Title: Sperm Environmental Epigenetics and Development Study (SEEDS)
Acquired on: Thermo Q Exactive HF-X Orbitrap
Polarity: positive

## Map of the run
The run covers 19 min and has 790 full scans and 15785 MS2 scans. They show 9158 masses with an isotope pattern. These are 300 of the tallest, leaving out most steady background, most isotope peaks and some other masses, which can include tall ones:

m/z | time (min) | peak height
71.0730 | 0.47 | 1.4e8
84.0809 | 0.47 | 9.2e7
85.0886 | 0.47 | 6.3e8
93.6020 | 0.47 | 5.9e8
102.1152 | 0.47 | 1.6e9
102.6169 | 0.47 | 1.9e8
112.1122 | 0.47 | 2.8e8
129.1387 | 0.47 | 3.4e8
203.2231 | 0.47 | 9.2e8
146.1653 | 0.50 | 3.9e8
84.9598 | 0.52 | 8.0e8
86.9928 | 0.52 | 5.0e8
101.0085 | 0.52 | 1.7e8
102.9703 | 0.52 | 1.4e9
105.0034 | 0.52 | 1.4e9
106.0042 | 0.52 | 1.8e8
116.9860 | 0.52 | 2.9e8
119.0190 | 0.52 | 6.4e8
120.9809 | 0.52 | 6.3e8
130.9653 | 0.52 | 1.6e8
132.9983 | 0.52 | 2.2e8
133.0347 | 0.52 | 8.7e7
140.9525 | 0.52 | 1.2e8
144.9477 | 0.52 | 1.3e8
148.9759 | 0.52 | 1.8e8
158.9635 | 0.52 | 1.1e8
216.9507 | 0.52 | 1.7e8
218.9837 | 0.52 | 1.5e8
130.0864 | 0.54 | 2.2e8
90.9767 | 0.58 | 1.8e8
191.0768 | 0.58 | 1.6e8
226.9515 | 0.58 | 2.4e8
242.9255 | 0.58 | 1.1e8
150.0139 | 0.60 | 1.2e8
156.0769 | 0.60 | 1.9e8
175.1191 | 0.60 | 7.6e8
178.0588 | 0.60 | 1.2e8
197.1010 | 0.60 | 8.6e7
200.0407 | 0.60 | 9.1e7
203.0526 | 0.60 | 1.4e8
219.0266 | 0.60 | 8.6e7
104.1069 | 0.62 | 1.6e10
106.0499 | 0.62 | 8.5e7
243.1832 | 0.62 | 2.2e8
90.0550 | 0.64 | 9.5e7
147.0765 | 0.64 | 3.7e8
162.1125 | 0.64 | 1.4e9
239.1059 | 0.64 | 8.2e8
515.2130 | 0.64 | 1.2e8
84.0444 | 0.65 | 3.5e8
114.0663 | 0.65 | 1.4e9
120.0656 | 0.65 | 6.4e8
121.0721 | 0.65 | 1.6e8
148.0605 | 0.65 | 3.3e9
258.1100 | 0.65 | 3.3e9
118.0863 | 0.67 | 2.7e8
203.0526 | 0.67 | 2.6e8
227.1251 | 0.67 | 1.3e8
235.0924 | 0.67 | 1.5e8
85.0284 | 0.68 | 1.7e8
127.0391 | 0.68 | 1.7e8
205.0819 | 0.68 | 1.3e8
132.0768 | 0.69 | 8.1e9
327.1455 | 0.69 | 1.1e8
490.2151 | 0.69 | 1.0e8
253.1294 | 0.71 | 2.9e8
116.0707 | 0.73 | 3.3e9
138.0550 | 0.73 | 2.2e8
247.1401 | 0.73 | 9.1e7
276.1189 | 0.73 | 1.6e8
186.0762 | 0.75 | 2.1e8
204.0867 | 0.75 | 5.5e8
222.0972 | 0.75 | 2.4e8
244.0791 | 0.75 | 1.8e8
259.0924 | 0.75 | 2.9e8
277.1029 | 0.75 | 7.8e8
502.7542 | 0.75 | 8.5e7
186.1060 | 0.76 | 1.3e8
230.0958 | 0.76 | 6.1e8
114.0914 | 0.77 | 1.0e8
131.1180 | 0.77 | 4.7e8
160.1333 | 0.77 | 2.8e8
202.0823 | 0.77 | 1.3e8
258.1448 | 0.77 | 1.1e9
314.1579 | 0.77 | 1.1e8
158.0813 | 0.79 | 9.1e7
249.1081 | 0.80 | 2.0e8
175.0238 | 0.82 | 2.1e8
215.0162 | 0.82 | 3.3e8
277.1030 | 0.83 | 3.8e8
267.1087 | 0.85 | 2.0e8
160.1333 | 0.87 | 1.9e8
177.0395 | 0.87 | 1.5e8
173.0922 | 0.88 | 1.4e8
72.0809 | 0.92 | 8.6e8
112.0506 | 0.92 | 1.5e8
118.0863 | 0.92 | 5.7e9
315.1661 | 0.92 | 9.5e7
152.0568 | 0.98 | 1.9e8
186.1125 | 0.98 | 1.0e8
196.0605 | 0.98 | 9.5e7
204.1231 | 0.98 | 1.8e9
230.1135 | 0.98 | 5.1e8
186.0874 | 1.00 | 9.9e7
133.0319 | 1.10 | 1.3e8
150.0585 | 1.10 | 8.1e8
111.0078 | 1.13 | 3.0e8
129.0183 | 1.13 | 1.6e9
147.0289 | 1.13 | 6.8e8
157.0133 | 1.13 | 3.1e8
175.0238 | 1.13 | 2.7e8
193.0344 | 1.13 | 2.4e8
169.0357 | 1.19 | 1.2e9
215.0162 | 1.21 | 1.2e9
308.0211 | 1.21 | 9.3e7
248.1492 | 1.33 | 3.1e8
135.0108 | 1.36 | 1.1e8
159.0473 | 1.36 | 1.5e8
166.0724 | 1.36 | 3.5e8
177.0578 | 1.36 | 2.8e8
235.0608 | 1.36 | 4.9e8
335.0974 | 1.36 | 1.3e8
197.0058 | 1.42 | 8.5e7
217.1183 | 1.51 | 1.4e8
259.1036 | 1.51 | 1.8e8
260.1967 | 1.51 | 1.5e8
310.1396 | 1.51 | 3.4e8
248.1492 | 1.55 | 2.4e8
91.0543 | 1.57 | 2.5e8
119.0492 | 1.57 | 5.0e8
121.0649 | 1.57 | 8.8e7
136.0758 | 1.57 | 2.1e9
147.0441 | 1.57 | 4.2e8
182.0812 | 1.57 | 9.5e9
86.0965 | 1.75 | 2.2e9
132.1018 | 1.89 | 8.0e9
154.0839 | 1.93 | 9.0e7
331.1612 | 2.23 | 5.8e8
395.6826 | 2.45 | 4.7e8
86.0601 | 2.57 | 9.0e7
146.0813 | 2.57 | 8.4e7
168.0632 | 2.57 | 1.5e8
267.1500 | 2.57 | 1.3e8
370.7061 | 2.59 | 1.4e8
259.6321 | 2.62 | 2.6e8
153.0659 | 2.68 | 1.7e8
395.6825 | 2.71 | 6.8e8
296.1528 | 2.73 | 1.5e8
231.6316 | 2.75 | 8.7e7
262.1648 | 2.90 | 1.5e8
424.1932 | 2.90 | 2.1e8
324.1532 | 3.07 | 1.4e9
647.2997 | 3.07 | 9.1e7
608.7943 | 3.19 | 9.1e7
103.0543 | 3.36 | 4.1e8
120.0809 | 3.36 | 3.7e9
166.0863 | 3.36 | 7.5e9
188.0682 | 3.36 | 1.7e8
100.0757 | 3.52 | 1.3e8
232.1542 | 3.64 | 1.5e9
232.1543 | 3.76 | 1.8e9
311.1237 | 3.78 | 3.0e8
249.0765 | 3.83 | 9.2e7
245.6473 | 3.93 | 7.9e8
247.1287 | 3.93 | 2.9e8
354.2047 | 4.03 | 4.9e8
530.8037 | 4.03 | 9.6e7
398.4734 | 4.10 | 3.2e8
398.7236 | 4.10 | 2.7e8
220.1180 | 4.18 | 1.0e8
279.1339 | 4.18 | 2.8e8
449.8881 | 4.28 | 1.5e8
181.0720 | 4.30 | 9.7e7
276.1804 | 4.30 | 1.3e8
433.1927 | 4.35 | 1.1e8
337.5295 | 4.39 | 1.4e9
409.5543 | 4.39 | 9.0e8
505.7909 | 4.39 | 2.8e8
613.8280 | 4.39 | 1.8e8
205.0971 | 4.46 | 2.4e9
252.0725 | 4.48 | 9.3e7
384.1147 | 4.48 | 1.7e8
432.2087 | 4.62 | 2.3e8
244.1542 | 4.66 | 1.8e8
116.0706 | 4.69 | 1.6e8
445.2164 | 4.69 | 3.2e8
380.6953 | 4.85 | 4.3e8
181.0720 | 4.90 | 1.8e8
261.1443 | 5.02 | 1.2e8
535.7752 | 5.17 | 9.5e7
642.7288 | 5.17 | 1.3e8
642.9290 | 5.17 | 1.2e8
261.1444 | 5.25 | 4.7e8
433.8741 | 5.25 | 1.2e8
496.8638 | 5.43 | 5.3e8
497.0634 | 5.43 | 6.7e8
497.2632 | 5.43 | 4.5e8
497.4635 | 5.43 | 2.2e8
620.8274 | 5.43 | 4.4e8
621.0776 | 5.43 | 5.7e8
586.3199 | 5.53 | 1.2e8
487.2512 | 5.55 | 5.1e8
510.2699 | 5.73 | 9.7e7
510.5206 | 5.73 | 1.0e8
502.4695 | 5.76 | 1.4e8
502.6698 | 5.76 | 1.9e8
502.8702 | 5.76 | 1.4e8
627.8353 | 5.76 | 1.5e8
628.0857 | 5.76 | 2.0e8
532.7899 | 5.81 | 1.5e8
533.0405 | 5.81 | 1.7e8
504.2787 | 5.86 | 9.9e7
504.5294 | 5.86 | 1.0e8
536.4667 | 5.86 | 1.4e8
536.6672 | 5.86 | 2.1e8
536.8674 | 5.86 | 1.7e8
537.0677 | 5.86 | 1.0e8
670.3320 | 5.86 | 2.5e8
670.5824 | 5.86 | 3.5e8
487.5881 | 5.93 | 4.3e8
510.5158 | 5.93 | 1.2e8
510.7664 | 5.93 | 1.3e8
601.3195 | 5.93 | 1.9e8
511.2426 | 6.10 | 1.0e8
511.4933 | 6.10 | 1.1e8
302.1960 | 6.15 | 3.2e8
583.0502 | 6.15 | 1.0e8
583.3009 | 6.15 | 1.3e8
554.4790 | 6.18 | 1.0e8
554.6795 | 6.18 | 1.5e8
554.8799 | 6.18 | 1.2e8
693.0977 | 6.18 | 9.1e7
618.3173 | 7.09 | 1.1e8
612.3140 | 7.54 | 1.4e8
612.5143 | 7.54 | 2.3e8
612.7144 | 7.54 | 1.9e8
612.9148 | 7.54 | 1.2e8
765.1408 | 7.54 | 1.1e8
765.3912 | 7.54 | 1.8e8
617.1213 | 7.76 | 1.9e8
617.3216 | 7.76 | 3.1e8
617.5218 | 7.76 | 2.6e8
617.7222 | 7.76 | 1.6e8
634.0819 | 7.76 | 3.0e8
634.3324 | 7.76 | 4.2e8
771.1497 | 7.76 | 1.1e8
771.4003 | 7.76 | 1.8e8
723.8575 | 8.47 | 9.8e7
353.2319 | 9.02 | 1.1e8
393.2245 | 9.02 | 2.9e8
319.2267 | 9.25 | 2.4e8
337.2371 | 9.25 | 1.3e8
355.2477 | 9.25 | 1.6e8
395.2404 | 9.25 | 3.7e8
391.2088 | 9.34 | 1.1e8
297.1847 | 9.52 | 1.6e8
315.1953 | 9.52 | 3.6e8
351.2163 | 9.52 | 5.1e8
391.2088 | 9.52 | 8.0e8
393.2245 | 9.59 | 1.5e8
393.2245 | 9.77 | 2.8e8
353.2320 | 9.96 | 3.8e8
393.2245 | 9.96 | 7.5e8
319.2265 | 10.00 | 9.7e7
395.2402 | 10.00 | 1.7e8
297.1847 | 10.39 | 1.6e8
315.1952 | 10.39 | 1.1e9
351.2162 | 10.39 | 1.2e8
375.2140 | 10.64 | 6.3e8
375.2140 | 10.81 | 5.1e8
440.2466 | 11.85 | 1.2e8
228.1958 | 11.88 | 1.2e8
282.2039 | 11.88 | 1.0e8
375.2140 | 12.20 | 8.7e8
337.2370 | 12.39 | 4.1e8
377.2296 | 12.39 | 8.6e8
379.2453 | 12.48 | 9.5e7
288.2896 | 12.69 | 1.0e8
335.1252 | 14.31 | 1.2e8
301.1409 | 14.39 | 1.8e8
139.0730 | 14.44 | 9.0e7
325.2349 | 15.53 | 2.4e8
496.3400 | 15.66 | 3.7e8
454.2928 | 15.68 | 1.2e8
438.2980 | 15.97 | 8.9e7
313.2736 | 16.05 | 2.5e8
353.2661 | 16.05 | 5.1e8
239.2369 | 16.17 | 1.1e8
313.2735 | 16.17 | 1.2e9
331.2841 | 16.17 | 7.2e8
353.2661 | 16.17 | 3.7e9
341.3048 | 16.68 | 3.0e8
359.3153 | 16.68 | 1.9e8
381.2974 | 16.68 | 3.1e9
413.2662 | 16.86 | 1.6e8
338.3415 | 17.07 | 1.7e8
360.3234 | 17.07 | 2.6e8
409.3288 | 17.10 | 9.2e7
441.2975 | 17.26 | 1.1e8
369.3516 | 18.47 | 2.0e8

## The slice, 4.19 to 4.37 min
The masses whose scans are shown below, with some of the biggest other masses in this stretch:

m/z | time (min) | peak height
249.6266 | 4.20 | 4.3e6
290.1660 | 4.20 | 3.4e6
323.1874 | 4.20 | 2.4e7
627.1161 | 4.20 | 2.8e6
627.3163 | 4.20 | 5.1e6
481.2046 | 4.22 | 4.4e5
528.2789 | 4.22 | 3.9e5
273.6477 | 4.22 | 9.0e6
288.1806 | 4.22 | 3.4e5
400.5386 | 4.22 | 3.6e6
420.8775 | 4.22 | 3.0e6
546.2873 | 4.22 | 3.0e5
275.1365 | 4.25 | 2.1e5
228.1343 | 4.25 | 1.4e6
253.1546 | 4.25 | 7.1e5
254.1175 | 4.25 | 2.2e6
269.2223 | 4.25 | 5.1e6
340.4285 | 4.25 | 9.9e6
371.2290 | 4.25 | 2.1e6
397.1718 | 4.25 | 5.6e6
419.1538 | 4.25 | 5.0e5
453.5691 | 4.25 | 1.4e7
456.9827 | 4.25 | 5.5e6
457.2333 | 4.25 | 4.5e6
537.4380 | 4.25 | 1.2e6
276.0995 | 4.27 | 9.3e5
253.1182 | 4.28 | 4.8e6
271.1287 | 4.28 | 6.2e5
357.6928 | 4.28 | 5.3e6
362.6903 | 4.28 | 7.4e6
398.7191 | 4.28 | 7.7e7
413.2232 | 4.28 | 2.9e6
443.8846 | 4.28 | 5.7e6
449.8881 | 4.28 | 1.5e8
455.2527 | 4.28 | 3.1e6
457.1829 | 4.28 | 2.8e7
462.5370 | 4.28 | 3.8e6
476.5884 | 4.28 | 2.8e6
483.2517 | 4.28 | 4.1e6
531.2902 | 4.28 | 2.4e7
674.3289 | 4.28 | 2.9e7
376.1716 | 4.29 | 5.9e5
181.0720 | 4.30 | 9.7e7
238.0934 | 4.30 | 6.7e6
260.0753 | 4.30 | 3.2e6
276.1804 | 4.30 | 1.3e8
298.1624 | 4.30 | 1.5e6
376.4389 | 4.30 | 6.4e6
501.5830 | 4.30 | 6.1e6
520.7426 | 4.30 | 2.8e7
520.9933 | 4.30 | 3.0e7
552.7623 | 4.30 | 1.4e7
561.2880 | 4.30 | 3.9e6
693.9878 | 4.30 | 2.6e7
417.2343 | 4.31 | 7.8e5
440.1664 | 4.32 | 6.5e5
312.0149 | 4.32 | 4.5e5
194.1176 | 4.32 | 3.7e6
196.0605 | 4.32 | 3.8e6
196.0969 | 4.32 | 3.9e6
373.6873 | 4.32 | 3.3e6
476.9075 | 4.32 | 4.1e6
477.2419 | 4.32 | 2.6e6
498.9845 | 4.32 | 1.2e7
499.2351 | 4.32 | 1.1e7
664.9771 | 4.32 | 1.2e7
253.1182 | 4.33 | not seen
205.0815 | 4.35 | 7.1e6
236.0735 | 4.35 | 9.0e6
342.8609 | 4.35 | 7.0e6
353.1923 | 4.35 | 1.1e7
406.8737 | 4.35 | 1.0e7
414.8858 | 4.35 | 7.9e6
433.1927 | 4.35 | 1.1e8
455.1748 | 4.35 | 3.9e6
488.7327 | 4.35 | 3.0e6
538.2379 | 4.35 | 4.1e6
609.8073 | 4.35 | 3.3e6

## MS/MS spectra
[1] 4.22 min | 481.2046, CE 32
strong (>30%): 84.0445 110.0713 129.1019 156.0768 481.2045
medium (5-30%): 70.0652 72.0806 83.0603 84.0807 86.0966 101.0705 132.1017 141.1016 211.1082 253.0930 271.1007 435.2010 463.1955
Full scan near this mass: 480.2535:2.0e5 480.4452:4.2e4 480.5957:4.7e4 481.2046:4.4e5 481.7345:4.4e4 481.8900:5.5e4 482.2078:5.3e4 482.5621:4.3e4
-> Losses from the precursor: H2O to 463.1955. Small ions: 156.0768 C6H10N3O2+, 132.1017 C6H14NO2+, 110.0713 C5H8N3+, 101.0705 C4H9N2O+, 86.0966 C5H12N+, 84.0807 C5H10N+, 84.0445 C4H6NO+, 83.0603 C4H7N2+, 72.0806 C4H10N+, 70.0652 C4H8N+. Ranked ion formulas (unconfirmed): C20H29N6O8+ 0.40. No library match.

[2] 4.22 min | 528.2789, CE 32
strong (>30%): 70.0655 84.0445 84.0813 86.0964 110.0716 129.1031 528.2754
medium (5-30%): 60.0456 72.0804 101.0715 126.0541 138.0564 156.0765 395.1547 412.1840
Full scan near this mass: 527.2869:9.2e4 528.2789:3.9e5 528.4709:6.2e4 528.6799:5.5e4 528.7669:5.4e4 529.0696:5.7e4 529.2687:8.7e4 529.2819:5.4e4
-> Small ions: 156.0765 C6H10N3O2+, 110.0716 C5H8N3+, 101.0715 C4H9N2O+, 86.0964 C5H12N+, 84.0813 C5H10N+, 84.0445 C4H6NO+, 72.0804 C4H10N+, 70.0655 C4H8N+. No formula scored well. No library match.

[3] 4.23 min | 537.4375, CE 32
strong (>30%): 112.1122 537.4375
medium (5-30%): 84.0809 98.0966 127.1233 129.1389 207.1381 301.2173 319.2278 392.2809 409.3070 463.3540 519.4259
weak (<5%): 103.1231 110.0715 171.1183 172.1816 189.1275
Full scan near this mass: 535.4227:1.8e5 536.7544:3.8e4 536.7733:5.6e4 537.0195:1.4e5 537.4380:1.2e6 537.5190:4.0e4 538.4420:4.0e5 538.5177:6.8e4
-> Losses from the precursor: H2O to 519.4259. Small ions: 172.1816 C9H22N3+, 129.1389 C7H17N2+, 127.1233 C7H15N2+, 112.1122 C7H14N+, 110.0715 C5H8N3+, 103.1231 C5H15N2+, 98.0966 C6H12N+, 84.0809 C5H10N+. Ranked ion formulas (unconfirmed): C30H57N4O4+ 0.39. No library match.

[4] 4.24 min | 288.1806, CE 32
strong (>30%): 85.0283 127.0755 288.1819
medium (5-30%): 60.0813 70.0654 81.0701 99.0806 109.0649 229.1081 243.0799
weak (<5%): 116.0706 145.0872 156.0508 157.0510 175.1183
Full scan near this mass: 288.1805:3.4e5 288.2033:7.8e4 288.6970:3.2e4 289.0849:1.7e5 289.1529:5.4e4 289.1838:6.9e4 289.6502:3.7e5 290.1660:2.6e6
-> Level 3: CAR 7:1;O | C14H25NO5 | [M+H]+. Only the carbons, unsaturation and extra oxygens of the chain are known.
Peaks: 60.0813 C3H10N+; 70.0654 C4H8N+; 81.0701 C6H9+; 85.0283 C4H5O2+; 99.0806 C6H11O+; 109.0649 C7H9O+; 116.0706 C5H10NO2+; 127.0755 C7H11O2+; 229.1081 C11H17O5+ (C3H9N lost); 288.1819 precursor

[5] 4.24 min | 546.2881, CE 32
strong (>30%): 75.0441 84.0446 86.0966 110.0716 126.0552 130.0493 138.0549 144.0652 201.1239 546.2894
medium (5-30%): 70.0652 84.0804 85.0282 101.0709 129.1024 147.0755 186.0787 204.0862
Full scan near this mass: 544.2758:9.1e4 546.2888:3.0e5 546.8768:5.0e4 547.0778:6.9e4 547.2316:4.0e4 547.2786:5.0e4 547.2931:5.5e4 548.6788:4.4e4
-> Ion C22H40N7O9+, likely [M+H]+ of C22H39N7O9; structure open. Likely class: Polypeptides. A better scan would help confirm this.
Peaks: 70.0652 C4H8N+; 75.0441 C3H7O2+; 84.0446 C4H6NO+; 84.0804 C5H10N+; 85.0282 C4H5O2+; 86.0966 C5H12N+; 101.0709 C4H9N2O+; 110.0716 C5H8N3+; 126.0552 C6H8NO2+; 129.1024 C6H13N2O+; 130.0493 C5H8NO3+; 138.0549 C7H8NO2+; 144.0652 C6H10NO3+; 186.0787 C11H10N2O+•; 201.1239 C9H17N2O3+; 204.0862 C8H14NO5+; 546.2894 precursor

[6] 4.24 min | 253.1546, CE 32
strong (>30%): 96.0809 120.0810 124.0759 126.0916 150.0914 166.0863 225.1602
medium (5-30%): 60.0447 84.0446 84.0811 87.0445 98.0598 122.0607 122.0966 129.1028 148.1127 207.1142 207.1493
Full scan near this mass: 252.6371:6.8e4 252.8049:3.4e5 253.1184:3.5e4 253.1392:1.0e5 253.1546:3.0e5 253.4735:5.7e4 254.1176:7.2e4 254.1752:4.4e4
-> Losses from the precursor: CO to 225.1602. Ranked ion formulas (unconfirmed): C13H21N2O3+ 0.93. The first would be C13H20N2O3 as [M+H]+. Assuming C13H21N2O3+: assigned product ions: 225.1602 C12H21N2O2+, 207.1493 C12H19N2O+, 166.0863 C9H12NO2+, 150.0914 C9H12NO+, 148.1127 C10H14N+, 129.1028 C6H13N2O+, 126.0916 C7H12NO+, 124.0759 C7H10NO+, 122.0966 C8H12N+, 122.0607 C7H8NO+, 120.0810 C8H10N+, 98.0598 C5H8NO+, 96.0809 C6H10N+, 87.0445 C4H7O2+, 84.0811 C5H10N+, 84.0446 C4H6NO+, 60.0447 C2H6NO+. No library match. The spectrum may be mixed.

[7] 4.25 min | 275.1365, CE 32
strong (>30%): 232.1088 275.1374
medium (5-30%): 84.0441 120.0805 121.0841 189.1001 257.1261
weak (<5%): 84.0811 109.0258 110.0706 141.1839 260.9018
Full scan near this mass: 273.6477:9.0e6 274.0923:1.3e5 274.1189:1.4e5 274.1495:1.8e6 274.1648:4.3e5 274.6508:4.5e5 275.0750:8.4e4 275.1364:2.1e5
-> Best ion formula, uncertain: C13H20N2NaO3+. This ion alone may not settle the call. The spectrum may be mixed.
Peaks: 84.0441 C4H6NO+; 84.0811 C5H10N+; 109.0258 C4H6NaO2+; 120.0805 C8H10N+; 189.1001 C9H14N2NaO+ (C4H6O2 lost); 257.1261 C13H18N2NaO2+ (H2O lost); 275.1374 precursor

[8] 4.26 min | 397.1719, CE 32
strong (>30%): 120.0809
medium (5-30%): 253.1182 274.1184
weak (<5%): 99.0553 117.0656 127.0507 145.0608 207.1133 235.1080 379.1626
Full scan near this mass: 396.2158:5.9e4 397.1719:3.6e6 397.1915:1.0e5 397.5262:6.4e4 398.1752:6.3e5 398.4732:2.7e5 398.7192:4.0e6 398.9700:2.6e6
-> Ion C17H25N4O7+, likely [M+H]+ of C17H24N4O7; structure open. Likely class: Polypeptides.
Possible structures for C17H24N4O7 [M+H]+ (probability): NCC(=O)NC(CO)C(=O)NC(Cc1ccccc1)C(=O)NC(CO)C(=O)O (in silico), p=0.22; none of these, p=0.78
Peaks: 120.0809 C8H10N+; 235.1080 C12H15N2O3+; 253.1182 C12H17N2O4+; 274.1184 C14H16N3O3+; 379.1626 C17H23N4O6+ (H2O lost)

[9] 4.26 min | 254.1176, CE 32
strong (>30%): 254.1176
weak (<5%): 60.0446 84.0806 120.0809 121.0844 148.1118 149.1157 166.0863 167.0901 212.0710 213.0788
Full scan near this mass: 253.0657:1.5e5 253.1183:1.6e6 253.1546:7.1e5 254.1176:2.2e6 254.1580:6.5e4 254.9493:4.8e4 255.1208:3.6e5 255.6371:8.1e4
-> Losses from the precursor: C3H6 to 212.0710. Small ions: 148.1118 C10H14N+, 120.0809 C8H10N+, 84.0806 C5H10N+, 60.0446 C2H6NO+. No formula scored well. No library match.

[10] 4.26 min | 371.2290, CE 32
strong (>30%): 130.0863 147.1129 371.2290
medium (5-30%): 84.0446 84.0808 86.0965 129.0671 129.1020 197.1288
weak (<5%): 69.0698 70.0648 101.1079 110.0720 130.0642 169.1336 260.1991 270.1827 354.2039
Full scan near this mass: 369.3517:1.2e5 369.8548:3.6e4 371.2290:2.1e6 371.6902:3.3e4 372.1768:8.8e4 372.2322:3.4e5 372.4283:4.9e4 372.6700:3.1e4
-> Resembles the [M+H]+ spectrum of PyroGlu-Pro-Lys (NCCCCC(NC(=O)C1CCCN1C(=O)C1CCC(=O)N1)C(=O)O, m/z 355.1976); the precursor differs by +CH4. (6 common, 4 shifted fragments) Likely C17H30N4O5, observed as [M+H]+. The formula is firmer than the structure.
Peaks: 70.0648 C4H8N+; 84.0446 C4H6NO+; 84.0808 C5H10N+; 86.0965 C5H12N+; 101.1079 C5H13N2+; 129.1020 C6H13N2O+; 130.0863 C6H12NO2+; 147.1129 C6H15N2O2+; 197.1288 C10H17N2O2+; 371.2290 precursor

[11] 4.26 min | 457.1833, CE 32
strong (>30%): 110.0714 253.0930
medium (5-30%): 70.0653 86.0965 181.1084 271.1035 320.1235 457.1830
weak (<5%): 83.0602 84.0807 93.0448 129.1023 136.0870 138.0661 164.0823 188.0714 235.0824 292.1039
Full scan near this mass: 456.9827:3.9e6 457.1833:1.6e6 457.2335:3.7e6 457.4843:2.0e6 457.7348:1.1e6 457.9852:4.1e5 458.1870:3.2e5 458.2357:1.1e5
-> Likely NC(Cc1cnc[nH]1)C(=O)NC(CC(=O)O)C(=O)NC(Cc1c[nH]c2ccccc12)C(=O)O or a close isomer (C21H24N6O6, [M+H]+). The spectrum may be mixed.
Peaks: 70.0653 C4H8N+; 86.0965 C5H12N+; 110.0714 C5H8N3+; 136.0870 C7H10N3+; 138.0661 C6H8N3O+; 181.1084 C8H13N4O+; 253.0930 C10H13N4O4+; 271.1035 C10H15N4O5+; 320.1235 C15H18N3O5+; 457.1830 precursor

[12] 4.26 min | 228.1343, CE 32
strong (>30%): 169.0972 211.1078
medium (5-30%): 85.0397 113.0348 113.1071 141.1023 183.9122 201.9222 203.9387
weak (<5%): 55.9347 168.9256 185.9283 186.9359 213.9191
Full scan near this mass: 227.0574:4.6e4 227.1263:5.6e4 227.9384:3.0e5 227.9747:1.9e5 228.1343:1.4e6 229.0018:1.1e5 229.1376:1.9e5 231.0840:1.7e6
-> Best ion formula, uncertain: C10H18N3O3+. This spectrum alone may not be enough to confirm it.
Possible structures for C10H17N3O3 [M+H]+ (probability): Cordycedipeptide A, CCC(C)C1NC(=O)C(CC(N)=O)NC1=O, p=0.28; CC(C)CC1NC(=O)C(CC(N)=O)NC1=O, p=0.15; none of these, p=0.57
Peaks: 85.0397 C3H5N2O+; 113.0348 C4H5N2O2+; 113.1071 C6H13N2+; 141.1023 C7H13N2O+ (C3H5NO2 lost); 169.0972 C8H13N2O2+ (C2H5NO lost); 211.1078 C10H15N2O3+ (NH3 lost)

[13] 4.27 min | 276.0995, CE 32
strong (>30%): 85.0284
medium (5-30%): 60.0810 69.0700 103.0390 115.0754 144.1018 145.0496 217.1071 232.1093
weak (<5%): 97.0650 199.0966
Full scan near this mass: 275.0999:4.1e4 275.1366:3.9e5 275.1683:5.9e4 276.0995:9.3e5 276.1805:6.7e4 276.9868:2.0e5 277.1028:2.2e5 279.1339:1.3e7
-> Small ions: 145.0496 C6H9O4+, 144.1018 C7H14NO2+, 115.0754 C6H11O2+, 103.0390 C4H7O3+, 85.0284 C4H5O2+, 69.0700 C5H9+, 60.0810 C3H10N+. No formula scored well. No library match.

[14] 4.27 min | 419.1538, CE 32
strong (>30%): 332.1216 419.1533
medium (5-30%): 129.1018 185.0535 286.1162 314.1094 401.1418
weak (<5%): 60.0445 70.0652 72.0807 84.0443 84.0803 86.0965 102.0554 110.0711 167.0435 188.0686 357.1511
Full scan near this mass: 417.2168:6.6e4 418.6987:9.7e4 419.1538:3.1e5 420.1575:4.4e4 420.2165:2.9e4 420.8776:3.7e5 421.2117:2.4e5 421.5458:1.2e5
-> Appears at about the same time as scan 8, and together they fit one molecule, C17H24N4O7, as [M+H]+ there and [M+Na]+ here. That would make the ion C17H24N4NaO7+.
Peaks: 60.0445 C2H6NO+; 70.0652 C4H8N+; 72.0807 C4H10N+; 84.0443 C4H6NO+; 84.0803 C5H10N+; 86.0965 C5H12N+; 102.0554 C4H8NO2+; 110.0711 C5H8N3+; 129.1018 C6H13N2O+; 167.0435 C5H8N2NaO3+; 185.0535 C5H10N2NaO4+; 188.0686 C9H11NNaO2+; 286.1162 C13H17N3NaO3+; 332.1216 C14H19N3NaO5+ (C3H5NO2 lost); 419.1533 precursor

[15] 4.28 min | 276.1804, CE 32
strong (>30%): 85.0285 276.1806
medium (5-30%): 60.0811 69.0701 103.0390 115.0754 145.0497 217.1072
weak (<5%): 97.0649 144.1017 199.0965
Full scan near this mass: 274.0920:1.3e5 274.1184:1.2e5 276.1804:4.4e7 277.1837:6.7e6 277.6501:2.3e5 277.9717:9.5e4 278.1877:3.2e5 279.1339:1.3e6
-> Lipid: CAR 6:0;O (C13H25NO5, [M+H]+). The places of the oxygens and of any double bond are not determined.
Peaks: 60.0811 C3H10N+; 69.0701 C5H9+; 85.0285 C4H5O2+; 103.0390 C4H7O3+; 115.0754 C6H11O2+; 144.1017 C7H14NO2+; 145.0497 C6H9O4+; 199.0965 C10H15O4+; 217.1072 C10H17O5+ (C3H9N lost); 276.1806 precursor

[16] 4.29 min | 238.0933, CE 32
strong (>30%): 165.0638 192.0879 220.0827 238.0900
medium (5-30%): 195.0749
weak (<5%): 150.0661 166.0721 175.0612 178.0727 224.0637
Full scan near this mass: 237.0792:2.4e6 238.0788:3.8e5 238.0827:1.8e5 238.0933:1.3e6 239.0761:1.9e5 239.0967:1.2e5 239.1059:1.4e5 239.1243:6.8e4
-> Losses from the precursor: H2O to 220.0827, CH2O2 to 192.0879. No formula scored well. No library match.

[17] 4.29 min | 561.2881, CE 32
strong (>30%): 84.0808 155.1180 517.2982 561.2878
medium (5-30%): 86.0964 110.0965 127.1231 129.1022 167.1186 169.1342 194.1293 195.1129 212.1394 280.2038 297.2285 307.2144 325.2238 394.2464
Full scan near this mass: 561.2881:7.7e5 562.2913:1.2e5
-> Losses from the precursor: CO2 to 517.2982. Small ions: 169.1342 C9H17N2O+, 167.1186 C9H15N2O+, 155.1180 C8H15N2O+, 129.1022 C6H13N2O+, 127.1231 C7H15N2+, 110.0965 C7H12N+, 86.0964 C5H12N+, 84.0808 C5H10N+. Ranked ion formulas (unconfirmed): C23H41N6O10+ 0.21. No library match.

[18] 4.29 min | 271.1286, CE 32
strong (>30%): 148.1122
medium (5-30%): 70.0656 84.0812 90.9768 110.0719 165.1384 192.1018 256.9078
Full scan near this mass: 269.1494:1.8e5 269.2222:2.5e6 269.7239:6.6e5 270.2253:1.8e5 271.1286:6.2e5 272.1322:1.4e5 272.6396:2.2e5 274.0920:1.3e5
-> Best ion formula, uncertain: C12H19N2O5+. This ion alone may not settle the call.
Peaks: 70.0656 C4H8N+; 84.0812 C5H10N+; 148.1122 C10H14N+; 165.1384 C10H17N2+; 192.1018 C11H14NO2+ (CH5NO3 lost)

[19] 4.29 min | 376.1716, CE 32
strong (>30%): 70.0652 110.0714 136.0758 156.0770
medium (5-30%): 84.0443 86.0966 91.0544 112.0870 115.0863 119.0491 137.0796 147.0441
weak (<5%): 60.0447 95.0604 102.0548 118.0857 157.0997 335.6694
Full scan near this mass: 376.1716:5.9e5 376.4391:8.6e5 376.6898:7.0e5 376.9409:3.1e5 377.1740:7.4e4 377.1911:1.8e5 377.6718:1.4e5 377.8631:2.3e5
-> Ranked ion formulas (unconfirmed): C15H26N3O8+ 0.80. The first would be C15H25N3O8 as [M+H]+. Assuming C15H26N3O8+: peaks explained: 156.0770 C6H10N3O2+, 147.0441 C9H7O2+, 136.0758 C8H10NO+, 119.0491 C8H7O+, 115.0863 C5H11N2O+, 112.0870 C5H10N3+, 110.0714 C5H8N3+, 91.0544 C7H7+, 86.0966 C5H12N+, 84.0443 C4H6NO+, 70.0652 C4H8N+, 60.0447 C2H6NO+. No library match. The spectrum may be mixed.

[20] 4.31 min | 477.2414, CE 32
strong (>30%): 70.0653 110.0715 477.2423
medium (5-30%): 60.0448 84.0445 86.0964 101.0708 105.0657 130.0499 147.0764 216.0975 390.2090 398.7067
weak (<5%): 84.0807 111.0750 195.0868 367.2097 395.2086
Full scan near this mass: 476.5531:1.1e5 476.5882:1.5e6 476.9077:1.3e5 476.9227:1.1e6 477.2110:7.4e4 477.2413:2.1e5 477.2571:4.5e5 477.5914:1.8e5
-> Best ion formula, uncertain: C17H33N8O8+. The spectrum may be mixed.
Possible structures for C17H32N8O8 [M+H]+ (probability): N=C(N)NCCCC(NC(=O)C(CCC(N)=O)NC(=O)C(N)CO)C(=O)NC(CO)C(=O)O (in silico), p=0.13; none of these, p=0.87
Peaks: 60.0448 C2H6NO+; 70.0653 C4H8N+; 84.0445 C4H6NO+; 86.0964 C5H12N+; 101.0708 C4H9N2O+; 105.0657 C3H9N2O2+; 110.0715 C5H8N3+; 130.0499 C5H8NO3+; 147.0764 C5H11N2O3+; 216.0975 C8H14N3O4+; 367.2097 C16H27N6O4+; 390.2090 C14H28N7O6+ (C3H5NO2 lost); 477.2423 precursor

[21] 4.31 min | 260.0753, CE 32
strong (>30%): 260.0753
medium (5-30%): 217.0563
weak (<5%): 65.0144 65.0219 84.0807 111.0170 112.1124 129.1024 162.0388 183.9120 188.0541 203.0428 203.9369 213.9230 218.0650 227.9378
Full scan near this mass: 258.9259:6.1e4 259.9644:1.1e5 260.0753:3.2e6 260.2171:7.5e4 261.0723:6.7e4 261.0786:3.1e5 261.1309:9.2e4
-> Tentatively Sepiapterin, CC(O)C(=O)C1=Nc2c([nH]c(N)nc2=O)NC1 (C9H11N5O3, [M+Na]+). Likely class: Pteridines and derivatives. This ion alone may not settle the call.
Peaks: 65.0144 C3HN2+; 84.0807 C5H10N+; 111.0170 C2H4N2NaO2+; 188.0541 C6H7N5NaO+ (C3H4O2 lost); 203.0428 C8H8N2NaO3+ (CH3N3 lost); 217.0563 C7H8N5NaO2+•; 218.0650 C7H9N5NaO2+ (C2H2O lost); 260.0753 precursor

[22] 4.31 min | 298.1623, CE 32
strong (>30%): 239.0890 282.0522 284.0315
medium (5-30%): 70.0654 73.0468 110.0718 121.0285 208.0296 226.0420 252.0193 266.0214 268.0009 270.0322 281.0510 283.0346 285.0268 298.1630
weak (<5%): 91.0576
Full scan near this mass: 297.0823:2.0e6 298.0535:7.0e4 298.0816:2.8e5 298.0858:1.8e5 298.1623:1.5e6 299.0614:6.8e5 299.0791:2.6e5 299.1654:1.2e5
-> Elutes with scan 15, and the two masses fit one molecule, C13H25NO5, as [M+H]+ there and [M+Na]+ here. The ion is then C13H25NNaO5+.

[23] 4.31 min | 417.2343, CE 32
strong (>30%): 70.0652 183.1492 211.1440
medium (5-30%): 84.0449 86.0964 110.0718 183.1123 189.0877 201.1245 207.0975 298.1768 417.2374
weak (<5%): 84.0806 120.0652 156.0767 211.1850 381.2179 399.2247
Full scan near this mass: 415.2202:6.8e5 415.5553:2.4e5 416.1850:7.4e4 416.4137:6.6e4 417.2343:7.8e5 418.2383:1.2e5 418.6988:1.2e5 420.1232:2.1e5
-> Ion C18H33N4O7+, likely [M+H]+ of C18H32N4O7; structure open. Likely class: Polypeptides.
Possible structures for C18H32N4O7 [M+H]+ (probability): CC(C)CC(NC(=O)C1CCCN1)C(=O)NC(CO)C(=O)NC(C(=O)O)C(C)O (in silico), p=0.12; CCC(C)C(NC(=O)C1CCCN1)C(=O)NC(CO)C(=O)NC(C(=O)O)C(C)O (in silico), p=0.06; none of these, p=0.82
Peaks: 70.0652 C4H8N+; 84.0449 C4H6NO+; 84.0806 C5H10N+; 86.0964 C5H12N+; 110.0718 C5H8N3+; 120.0652 C4H10NO3+; 183.1123 C9H15N2O2+; 183.1492 C10H19N2O+; 189.0877 C7H13N2O4+; 201.1245 C9H17N2O3+; 207.0975 C7H15N2O5+; 211.1440 C11H19N2O2+; 298.1768 C14H24N3O4+; 417.2374 precursor

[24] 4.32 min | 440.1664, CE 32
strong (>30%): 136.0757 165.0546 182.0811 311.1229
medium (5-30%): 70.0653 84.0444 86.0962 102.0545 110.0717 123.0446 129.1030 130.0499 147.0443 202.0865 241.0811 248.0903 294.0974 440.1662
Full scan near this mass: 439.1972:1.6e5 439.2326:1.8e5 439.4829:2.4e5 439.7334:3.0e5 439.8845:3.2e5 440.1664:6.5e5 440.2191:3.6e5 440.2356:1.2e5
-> Ion C19H26N3O9+, likely [M+H]+ of C19H25N3O9; structure open.
Possible structures for C19H25N3O9 [M+H]+ (probability): NC(CCC(=O)NC(CCC(=O)NC(Cc1ccc(O)cc1)C(=O)O)C(=O)O)C(=O)O (in silico), p=0.15; NC(CCC(=O)NC(CCC(=O)O)C(=O)NC(Cc1ccc(O)cc1)C(=O)O)C(=O)O (in silico), p=0.03; none of these, p=0.82
Peaks: 70.0653 C4H8N+; 84.0444 C4H6NO+; 86.0962 C5H12N+; 102.0545 C4H8NO2+; 110.0717 C5H8N3+; 123.0446 C7H7O2+; 129.1030 C6H13N2O+; 130.0499 C5H8NO3+; 136.0757 C8H10NO+; 147.0443 C9H7O2+; 165.0546 C9H9O3+; 182.0811 C9H12NO3+; 202.0865 C12H12NO2+; 241.0811 C10H13N2O5+; 294.0974 C14H16NO6+; 311.1229 C14H19N2O6+; 440.1662 precursor

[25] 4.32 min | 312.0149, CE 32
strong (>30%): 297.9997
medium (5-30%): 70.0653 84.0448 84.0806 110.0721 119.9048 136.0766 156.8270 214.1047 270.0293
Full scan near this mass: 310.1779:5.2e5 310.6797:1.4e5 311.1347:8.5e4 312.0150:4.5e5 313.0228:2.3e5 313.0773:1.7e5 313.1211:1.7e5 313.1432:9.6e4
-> Small ions: 84.0806 C5H10N+, 84.0448 C4H6NO+, 70.0653 C4H8N+. Ranked ion formulas (unconfirmed): C16H10NO2S2+ 0.33. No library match.

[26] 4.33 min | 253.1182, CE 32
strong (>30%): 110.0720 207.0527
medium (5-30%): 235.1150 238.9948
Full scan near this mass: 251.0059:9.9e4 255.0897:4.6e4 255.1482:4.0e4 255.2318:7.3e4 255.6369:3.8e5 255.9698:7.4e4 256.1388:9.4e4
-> Tentatively Ser-phe, NC(CO)C(=O)NC(Cc1ccccc1)C(=O)O or a related isomer (C12H16N2O4, [M+H]+). A better scan would help confirm this.
Peaks: 207.0527 C10H9NO4+•

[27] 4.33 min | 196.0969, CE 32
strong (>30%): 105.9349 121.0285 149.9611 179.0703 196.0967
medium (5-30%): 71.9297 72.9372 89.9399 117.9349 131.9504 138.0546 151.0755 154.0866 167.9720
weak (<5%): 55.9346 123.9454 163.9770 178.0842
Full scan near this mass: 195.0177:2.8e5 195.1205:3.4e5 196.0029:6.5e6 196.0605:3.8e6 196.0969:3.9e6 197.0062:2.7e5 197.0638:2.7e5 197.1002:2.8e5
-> Composition C10H14NO3+; not identified further.
Peaks: 121.0285 C7H5O2+ (C3H9NO lost); 138.0546 C7H8NO2+ (C3H6O lost); 151.0755 C9H11O2+ (CH3NO lost); 154.0866 C8H12NO2+ (C2H2O lost); 179.0703 C10H11O3+ (NH3 lost); 196.0967 precursor

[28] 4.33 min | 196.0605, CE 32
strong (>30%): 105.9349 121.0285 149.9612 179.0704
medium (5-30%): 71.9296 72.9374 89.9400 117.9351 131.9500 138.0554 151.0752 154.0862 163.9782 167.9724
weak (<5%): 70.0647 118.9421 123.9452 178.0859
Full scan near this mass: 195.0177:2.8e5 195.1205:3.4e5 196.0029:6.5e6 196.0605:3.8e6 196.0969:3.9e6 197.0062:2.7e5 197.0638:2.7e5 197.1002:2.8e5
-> Composition C9H10NO4+; not identified further. Some main peaks are unassigned, so the spectrum may be mixed. The spectrum may be mixed.

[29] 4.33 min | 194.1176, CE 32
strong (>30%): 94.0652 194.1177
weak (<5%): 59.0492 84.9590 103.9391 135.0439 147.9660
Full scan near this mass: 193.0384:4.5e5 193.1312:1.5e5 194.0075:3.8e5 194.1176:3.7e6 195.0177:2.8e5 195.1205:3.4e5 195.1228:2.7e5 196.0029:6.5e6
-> Composition C11H16NO2+; not identified further.
Peaks: 94.0652 C6H8N+; 135.0439 C8H7O2+ (C3H9N lost); 194.1177 precursor

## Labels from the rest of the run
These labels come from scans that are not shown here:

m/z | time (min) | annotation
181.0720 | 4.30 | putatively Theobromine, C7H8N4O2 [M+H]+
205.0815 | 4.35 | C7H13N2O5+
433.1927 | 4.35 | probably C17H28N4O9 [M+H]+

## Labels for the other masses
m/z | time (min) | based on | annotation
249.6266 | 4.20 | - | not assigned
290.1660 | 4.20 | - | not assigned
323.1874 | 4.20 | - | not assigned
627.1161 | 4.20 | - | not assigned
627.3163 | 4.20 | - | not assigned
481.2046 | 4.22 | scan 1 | not assigned
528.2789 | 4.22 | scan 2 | not assigned
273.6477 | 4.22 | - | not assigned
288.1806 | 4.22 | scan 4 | CAR 7:1;O, C14H25NO5 [M+H]+
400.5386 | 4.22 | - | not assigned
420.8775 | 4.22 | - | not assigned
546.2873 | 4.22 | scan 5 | probably C22H39N7O9 [M+H]+
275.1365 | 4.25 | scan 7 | tentatively C13H20N2NaO3+ (the spectrum may be mixed)
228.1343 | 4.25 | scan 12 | tentatively C10H18N3O3+
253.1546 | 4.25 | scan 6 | not assigned
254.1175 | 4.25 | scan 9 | not assigned
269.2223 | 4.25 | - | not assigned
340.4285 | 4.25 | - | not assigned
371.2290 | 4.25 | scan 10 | probably C17H30N4O5 [M+H]+
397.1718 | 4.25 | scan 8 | probably C17H24N4O7 [M+H]+
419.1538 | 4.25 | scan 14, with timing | probably [M+Na]+ of the molecule that gives 397.1718 (C17H24N4O7)
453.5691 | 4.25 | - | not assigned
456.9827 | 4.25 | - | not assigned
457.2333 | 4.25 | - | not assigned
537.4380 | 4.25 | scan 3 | not assigned
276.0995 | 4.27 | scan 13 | not assigned
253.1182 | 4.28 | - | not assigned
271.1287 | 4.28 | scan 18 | tentatively C12H19N2O5+
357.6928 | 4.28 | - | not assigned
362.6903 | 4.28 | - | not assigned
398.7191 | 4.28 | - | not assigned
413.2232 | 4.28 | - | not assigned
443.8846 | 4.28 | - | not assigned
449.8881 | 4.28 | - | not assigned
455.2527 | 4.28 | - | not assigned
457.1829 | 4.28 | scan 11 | likely NC(Cc1cnc[nH]1)C(=O)NC(CC(=O)O)C(=O)NC(Cc1c[nH]c2ccccc12)C(=O)O or an isomer, C21H24N6O6 [M+H]+ (the spectrum may be mixed)
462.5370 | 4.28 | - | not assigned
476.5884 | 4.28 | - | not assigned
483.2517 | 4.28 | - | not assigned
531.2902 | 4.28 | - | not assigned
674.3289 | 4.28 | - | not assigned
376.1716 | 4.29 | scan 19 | not assigned
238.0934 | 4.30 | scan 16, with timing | probably [M+H]+ of the molecule that gives 260.0753 (tentatively Sepiapterin)
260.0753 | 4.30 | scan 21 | tentatively Sepiapterin, C9H11N5O3 [M+Na]+
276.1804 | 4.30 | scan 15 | CAR 6:0;O, C13H25NO5 [M+H]+
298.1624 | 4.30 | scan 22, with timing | probably [M+Na]+ of the molecule that gives 276.1804 (CAR 6:0;O)
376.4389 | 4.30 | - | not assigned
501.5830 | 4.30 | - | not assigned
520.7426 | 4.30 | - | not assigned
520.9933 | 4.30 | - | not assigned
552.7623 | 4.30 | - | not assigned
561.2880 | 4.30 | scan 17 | not assigned
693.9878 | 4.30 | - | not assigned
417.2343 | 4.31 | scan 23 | probably C18H32N4O7 [M+H]+
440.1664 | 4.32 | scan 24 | probably C19H25N3O9 [M+H]+
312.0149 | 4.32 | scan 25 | not assigned
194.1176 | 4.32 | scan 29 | C11H16NO2+
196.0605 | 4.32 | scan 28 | probably C9H10NO4+ (the spectrum may be mixed)
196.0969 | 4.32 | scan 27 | C10H14NO3+
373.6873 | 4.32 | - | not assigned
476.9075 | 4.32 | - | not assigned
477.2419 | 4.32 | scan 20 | tentatively C17H33N8O8+ (the spectrum may be mixed)
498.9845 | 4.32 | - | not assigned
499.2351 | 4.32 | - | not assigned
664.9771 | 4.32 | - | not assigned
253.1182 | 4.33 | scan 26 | tentatively Ser-phe or an isomer, C12H16N2O4 [M+H]+ (not in the survey scan, so doubtful)
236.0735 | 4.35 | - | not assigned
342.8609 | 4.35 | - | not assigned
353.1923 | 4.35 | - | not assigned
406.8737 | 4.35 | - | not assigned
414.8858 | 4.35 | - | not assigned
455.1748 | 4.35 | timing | probably [M+Na]+ of the molecule that gives 433.1927 (C17H28N4O9)
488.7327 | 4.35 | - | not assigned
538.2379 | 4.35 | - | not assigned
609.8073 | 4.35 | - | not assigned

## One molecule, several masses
- At 4.25 min, 2 masses probably come from one molecule, C17H24N4O7: 397.1718 [M+H]+ and 419.1538 [M+Na]+.
- At 4.30 min, 2 masses probably come from one molecule, CAR 6:0;O (C13H25NO5): 276.1804 [M+H]+ and 298.1624 [M+Na]+.
- At 4.30 min, 2 masses probably come from one molecule, tentatively Sepiapterin (C9H11N5O3): 260.0753 [M+Na]+ and 238.0934 [M+H]+.
- At 4.35 min, 2 masses probably come from one molecule, C17H28N4O9: 433.1927 [M+H]+ and 455.1748 [M+Na]+.